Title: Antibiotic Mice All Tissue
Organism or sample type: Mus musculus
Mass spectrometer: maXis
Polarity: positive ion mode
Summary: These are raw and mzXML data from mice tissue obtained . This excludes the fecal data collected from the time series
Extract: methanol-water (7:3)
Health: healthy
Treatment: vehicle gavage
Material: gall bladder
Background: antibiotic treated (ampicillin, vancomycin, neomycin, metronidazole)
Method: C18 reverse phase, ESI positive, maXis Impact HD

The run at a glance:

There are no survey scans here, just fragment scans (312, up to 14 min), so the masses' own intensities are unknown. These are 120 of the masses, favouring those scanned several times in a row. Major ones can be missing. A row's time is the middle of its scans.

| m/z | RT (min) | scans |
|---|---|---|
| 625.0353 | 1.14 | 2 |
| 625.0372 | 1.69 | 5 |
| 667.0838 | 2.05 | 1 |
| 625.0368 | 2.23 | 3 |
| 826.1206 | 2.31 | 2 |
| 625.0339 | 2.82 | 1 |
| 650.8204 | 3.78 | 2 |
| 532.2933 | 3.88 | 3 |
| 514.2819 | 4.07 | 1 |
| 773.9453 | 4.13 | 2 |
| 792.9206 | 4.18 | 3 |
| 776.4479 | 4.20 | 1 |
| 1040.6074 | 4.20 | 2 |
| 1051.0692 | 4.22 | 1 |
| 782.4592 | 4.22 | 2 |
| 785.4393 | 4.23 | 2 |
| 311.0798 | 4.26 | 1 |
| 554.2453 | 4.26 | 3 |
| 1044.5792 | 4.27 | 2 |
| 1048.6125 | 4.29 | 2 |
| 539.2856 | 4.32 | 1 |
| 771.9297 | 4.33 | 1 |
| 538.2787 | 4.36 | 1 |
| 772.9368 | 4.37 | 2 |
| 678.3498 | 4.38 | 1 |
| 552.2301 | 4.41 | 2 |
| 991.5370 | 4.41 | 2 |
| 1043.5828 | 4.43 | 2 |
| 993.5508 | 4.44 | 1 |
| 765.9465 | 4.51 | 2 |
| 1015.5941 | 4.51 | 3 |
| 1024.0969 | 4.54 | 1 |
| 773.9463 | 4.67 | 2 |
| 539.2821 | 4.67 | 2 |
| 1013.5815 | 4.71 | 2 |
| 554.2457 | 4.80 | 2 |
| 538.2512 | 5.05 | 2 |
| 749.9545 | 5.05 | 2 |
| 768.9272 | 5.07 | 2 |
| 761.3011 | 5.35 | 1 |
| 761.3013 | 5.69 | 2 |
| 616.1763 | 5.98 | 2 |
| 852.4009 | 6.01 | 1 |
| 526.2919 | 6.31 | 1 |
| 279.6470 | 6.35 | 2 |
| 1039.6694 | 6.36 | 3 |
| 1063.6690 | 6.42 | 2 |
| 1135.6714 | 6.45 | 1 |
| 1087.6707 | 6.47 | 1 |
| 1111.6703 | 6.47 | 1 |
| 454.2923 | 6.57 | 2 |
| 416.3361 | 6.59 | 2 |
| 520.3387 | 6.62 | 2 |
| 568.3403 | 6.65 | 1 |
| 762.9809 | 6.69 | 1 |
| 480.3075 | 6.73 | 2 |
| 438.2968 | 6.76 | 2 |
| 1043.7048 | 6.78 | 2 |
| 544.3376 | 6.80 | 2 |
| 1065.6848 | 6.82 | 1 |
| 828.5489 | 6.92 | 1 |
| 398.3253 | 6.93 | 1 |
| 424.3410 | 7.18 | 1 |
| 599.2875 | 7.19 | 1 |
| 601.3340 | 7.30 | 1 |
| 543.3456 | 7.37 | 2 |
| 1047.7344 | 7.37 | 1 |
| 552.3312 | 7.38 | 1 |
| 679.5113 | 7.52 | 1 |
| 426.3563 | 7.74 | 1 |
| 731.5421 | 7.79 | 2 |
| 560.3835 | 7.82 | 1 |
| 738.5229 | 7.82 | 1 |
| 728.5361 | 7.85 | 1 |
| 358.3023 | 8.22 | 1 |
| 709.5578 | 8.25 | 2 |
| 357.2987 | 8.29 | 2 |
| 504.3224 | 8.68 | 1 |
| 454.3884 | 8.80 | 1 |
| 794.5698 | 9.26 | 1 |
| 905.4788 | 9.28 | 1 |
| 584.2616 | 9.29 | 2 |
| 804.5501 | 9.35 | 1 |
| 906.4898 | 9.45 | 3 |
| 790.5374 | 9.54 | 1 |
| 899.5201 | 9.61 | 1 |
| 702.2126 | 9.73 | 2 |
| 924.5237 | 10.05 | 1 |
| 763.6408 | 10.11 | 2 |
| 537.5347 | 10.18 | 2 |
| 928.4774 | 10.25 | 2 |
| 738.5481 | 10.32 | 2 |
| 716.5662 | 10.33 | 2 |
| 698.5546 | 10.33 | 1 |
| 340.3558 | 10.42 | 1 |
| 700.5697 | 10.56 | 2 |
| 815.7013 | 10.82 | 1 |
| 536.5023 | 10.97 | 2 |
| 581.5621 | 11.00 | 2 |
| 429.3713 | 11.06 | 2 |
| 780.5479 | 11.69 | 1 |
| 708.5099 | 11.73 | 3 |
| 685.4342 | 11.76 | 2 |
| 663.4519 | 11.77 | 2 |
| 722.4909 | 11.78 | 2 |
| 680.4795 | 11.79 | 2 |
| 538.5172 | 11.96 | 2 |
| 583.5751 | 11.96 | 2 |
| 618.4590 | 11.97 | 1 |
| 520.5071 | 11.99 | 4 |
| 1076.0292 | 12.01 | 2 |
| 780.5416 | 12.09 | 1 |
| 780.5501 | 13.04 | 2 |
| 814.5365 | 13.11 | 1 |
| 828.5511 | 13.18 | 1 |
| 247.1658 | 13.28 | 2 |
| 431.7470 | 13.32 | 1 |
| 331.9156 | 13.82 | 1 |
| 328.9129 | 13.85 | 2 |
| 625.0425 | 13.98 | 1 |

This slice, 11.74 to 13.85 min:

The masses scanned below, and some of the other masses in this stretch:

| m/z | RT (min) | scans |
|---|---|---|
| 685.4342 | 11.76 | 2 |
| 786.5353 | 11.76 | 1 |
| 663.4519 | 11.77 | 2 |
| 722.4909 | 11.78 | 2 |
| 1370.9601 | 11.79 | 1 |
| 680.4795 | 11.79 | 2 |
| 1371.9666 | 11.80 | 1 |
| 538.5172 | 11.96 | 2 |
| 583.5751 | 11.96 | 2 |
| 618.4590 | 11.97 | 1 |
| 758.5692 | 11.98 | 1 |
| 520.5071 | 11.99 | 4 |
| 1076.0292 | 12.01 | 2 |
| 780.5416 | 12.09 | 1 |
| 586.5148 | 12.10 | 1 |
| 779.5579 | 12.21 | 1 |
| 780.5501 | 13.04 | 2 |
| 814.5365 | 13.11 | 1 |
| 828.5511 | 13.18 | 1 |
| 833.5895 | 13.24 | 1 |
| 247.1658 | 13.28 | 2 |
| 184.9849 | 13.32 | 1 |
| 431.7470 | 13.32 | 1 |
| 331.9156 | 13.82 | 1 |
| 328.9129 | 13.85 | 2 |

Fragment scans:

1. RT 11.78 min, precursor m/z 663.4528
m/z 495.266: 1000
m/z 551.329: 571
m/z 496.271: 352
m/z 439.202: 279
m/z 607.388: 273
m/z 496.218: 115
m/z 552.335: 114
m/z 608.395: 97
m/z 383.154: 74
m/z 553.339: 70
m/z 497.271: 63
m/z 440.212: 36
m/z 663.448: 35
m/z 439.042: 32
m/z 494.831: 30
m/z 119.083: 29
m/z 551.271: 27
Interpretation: C42H63O4P, seen as [M+H]+. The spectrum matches Tris(2,4-di-tert-butylphenyl)phosphate, CC(C)(C)c1ccc(OP(=O)(Oc2ccc(C(C)(C)C)cc2C(C)(C)C)Oc2ccc(C(C)(C)C)cc2C(C)(C)C)c(C(C)(C)C)c1 (MSI level 2). Belongs to Organic phosphoric acids and derivatives.
Annotated peaks: 439.202 C26H32O4P+ | 495.266 C30H40O4P+ | 551.329 C34H48O4P+ | 553.339 C34H50O4P+ | 607.388 C38H56O4P+ | 663.448 C42H64O4P+ precursor

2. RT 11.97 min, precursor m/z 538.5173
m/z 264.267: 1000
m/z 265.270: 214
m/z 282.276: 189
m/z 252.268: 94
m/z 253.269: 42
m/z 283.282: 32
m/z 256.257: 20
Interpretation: C34H67NO3, seen as [M+H]+: Cer 18:1;O2/16:0. Double-bond positions are not determined. (ceramide).
Annotated peaks: 252.268 C17H34N+ | 264.267 C18H34N+

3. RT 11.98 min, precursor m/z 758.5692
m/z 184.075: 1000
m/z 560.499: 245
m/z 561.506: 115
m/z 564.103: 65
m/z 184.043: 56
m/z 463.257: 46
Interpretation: Lipid PC 34:2 (C42H80NO8P, [M+H]+); chains and positions are not fixed.

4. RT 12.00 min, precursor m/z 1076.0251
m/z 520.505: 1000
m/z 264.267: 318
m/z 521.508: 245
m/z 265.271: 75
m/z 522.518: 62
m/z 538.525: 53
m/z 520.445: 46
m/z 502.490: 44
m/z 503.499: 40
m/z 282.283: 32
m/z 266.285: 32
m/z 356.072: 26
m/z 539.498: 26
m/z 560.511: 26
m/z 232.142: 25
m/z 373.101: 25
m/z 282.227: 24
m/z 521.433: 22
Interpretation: Appears at about the same time as scan 2, and the two masses fit one molecule, C34H67NO3, as [M+H]+ there and [2M+H]+ here. That would make the ion C68H135N2O6+.

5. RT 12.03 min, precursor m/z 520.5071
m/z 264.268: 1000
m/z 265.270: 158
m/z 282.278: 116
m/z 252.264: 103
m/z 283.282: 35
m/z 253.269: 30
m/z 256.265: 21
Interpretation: Composition C34H66NO2+; not identified further. Class: Sphingolipids.
Annotated peaks: 264.268 C18H34N+ | 282.278 C18H36NO+

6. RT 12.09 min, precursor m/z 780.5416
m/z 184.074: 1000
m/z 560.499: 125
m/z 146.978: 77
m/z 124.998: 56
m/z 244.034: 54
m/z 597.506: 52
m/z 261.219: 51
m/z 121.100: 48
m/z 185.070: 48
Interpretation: Ion formula probably C44H77NO8P+. The selected precursor is its M+2 isotope peak.

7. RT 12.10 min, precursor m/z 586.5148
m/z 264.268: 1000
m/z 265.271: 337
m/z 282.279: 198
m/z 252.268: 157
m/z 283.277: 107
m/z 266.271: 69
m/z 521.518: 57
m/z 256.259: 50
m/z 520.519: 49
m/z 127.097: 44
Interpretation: Ion C38H68NO3+, likely [M+H]+ of C38H67NO3; structure open. Class: Sphingolipids.
Annotated peaks: 252.268 C17H34N+ | 264.268 C18H34N+ | 282.279 C18H36NO+

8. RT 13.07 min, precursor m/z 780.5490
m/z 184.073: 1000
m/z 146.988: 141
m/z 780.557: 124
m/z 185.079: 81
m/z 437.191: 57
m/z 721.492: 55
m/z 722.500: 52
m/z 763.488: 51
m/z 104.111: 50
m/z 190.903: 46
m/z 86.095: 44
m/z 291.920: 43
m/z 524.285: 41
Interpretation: Fragments are those of a phosphatidylcholine. Mass fits PC 36:5, C44H78NO8P, as [M+H]+. Only the total of carbons and double bonds is known.
Annotated peaks: 184.073 C5H15NO4P+ | 780.557 C44H79NO8P+ precursor

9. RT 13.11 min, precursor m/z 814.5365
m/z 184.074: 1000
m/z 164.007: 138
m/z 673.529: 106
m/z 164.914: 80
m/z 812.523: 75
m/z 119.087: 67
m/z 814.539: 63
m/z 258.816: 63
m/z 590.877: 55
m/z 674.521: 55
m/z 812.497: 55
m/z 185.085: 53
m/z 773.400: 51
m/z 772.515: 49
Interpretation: Ion formula probably C47H77NO8P+. This scan alone may not settle the call.
Annotated peaks: 184.074 C5H15NO4P+ | 673.529 C42H74O4P+ | 814.539 C47H77NO8P+ precursor

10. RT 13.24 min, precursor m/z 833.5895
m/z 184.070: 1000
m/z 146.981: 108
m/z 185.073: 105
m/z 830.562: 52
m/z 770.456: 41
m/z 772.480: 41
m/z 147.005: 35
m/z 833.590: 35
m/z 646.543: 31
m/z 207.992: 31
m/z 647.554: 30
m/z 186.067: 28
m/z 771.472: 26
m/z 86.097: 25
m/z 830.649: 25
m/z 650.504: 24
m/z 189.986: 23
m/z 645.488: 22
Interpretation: Ion formula probably C48H83NO8P+. The selected precursor is its M+1 isotope peak.

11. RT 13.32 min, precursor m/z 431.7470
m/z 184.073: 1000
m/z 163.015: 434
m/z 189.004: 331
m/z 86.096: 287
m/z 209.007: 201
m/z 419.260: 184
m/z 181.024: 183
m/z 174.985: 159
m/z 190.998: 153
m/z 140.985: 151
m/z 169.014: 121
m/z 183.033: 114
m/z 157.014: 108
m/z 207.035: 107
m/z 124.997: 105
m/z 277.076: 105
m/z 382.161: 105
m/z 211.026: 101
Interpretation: Small ions: 86.096 C5H12N+. Formula: undetermined. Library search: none.

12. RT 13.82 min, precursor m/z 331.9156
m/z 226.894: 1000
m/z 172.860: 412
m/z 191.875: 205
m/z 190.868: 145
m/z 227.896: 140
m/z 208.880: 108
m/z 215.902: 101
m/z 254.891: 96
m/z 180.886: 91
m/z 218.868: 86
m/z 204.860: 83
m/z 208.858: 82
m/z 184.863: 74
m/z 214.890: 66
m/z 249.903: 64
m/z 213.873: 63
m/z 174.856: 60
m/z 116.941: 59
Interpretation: Likely inorganic or metal-containing ion.

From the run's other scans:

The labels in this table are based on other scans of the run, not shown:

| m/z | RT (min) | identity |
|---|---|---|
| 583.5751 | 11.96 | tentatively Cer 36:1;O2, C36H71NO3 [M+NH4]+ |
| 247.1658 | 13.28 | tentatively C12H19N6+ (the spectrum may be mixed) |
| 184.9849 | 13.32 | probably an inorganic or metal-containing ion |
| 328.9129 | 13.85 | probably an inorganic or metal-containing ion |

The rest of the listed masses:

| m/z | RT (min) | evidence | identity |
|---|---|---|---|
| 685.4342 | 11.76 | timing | probably [M+Na]+ of the molecule that gives 663.4519 (putatively Tris(2,4-di-tert-butylphenyl)phosphate), usually a lab contaminant |
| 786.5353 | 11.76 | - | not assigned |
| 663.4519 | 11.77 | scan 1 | putatively Tris(2,4-di-tert-butylphenyl)phosphate, C42H63O4P [M+H]+, usually a lab contaminant |
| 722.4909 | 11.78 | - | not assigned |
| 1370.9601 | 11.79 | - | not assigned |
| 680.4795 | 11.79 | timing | probably [M+NH4]+ of the molecule that gives 663.4519 (putatively Tris(2,4-di-tert-butylphenyl)phosphate), usually a lab contaminant |
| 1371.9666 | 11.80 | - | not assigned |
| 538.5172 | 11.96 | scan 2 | putatively Cer 18:1;O2/16:0, C34H67NO3 [M+H]+ |
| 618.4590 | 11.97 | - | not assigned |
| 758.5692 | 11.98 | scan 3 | PC 34:2, C42H80NO8P [M+H]+ |
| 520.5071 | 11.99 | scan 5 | C34H66NO2+ |
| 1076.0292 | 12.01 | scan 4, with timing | probably [2M+H]+ of the molecule that gives 538.5172 (putatively Cer 18:1;O2/16:0) |
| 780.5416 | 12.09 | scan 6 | perhaps an isotope peak of C44H77NO8P+ |
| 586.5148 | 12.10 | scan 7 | probably C38H67NO3 [M+H]+ |
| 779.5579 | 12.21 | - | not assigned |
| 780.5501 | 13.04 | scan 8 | PC 36:5, C44H78NO8P [M+H]+ |
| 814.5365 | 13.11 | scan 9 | tentatively C47H77NO8P+ |
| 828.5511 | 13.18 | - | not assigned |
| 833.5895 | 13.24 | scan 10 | perhaps an isotope peak of C48H83NO8P+ |
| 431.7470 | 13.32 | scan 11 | not assigned |
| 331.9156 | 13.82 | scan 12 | probably an inorganic or metal-containing ion |

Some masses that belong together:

- At 11.77 min, 3 masses probably come from one molecule, putatively Tris(2,4-di-tert-butylphenyl)phosphate (C42H63O4P), usually a lab contaminant: 663.4519 [M+H]+, 685.4342 [M+Na]+ and 680.4795 [M+NH4]+.
- At 11.96 min, 2 masses probably come from one molecule, putatively Cer 18:1;O2/16:0 (C34H67NO3): 538.5172 [M+H]+ and 1076.0292 [2M+H]+.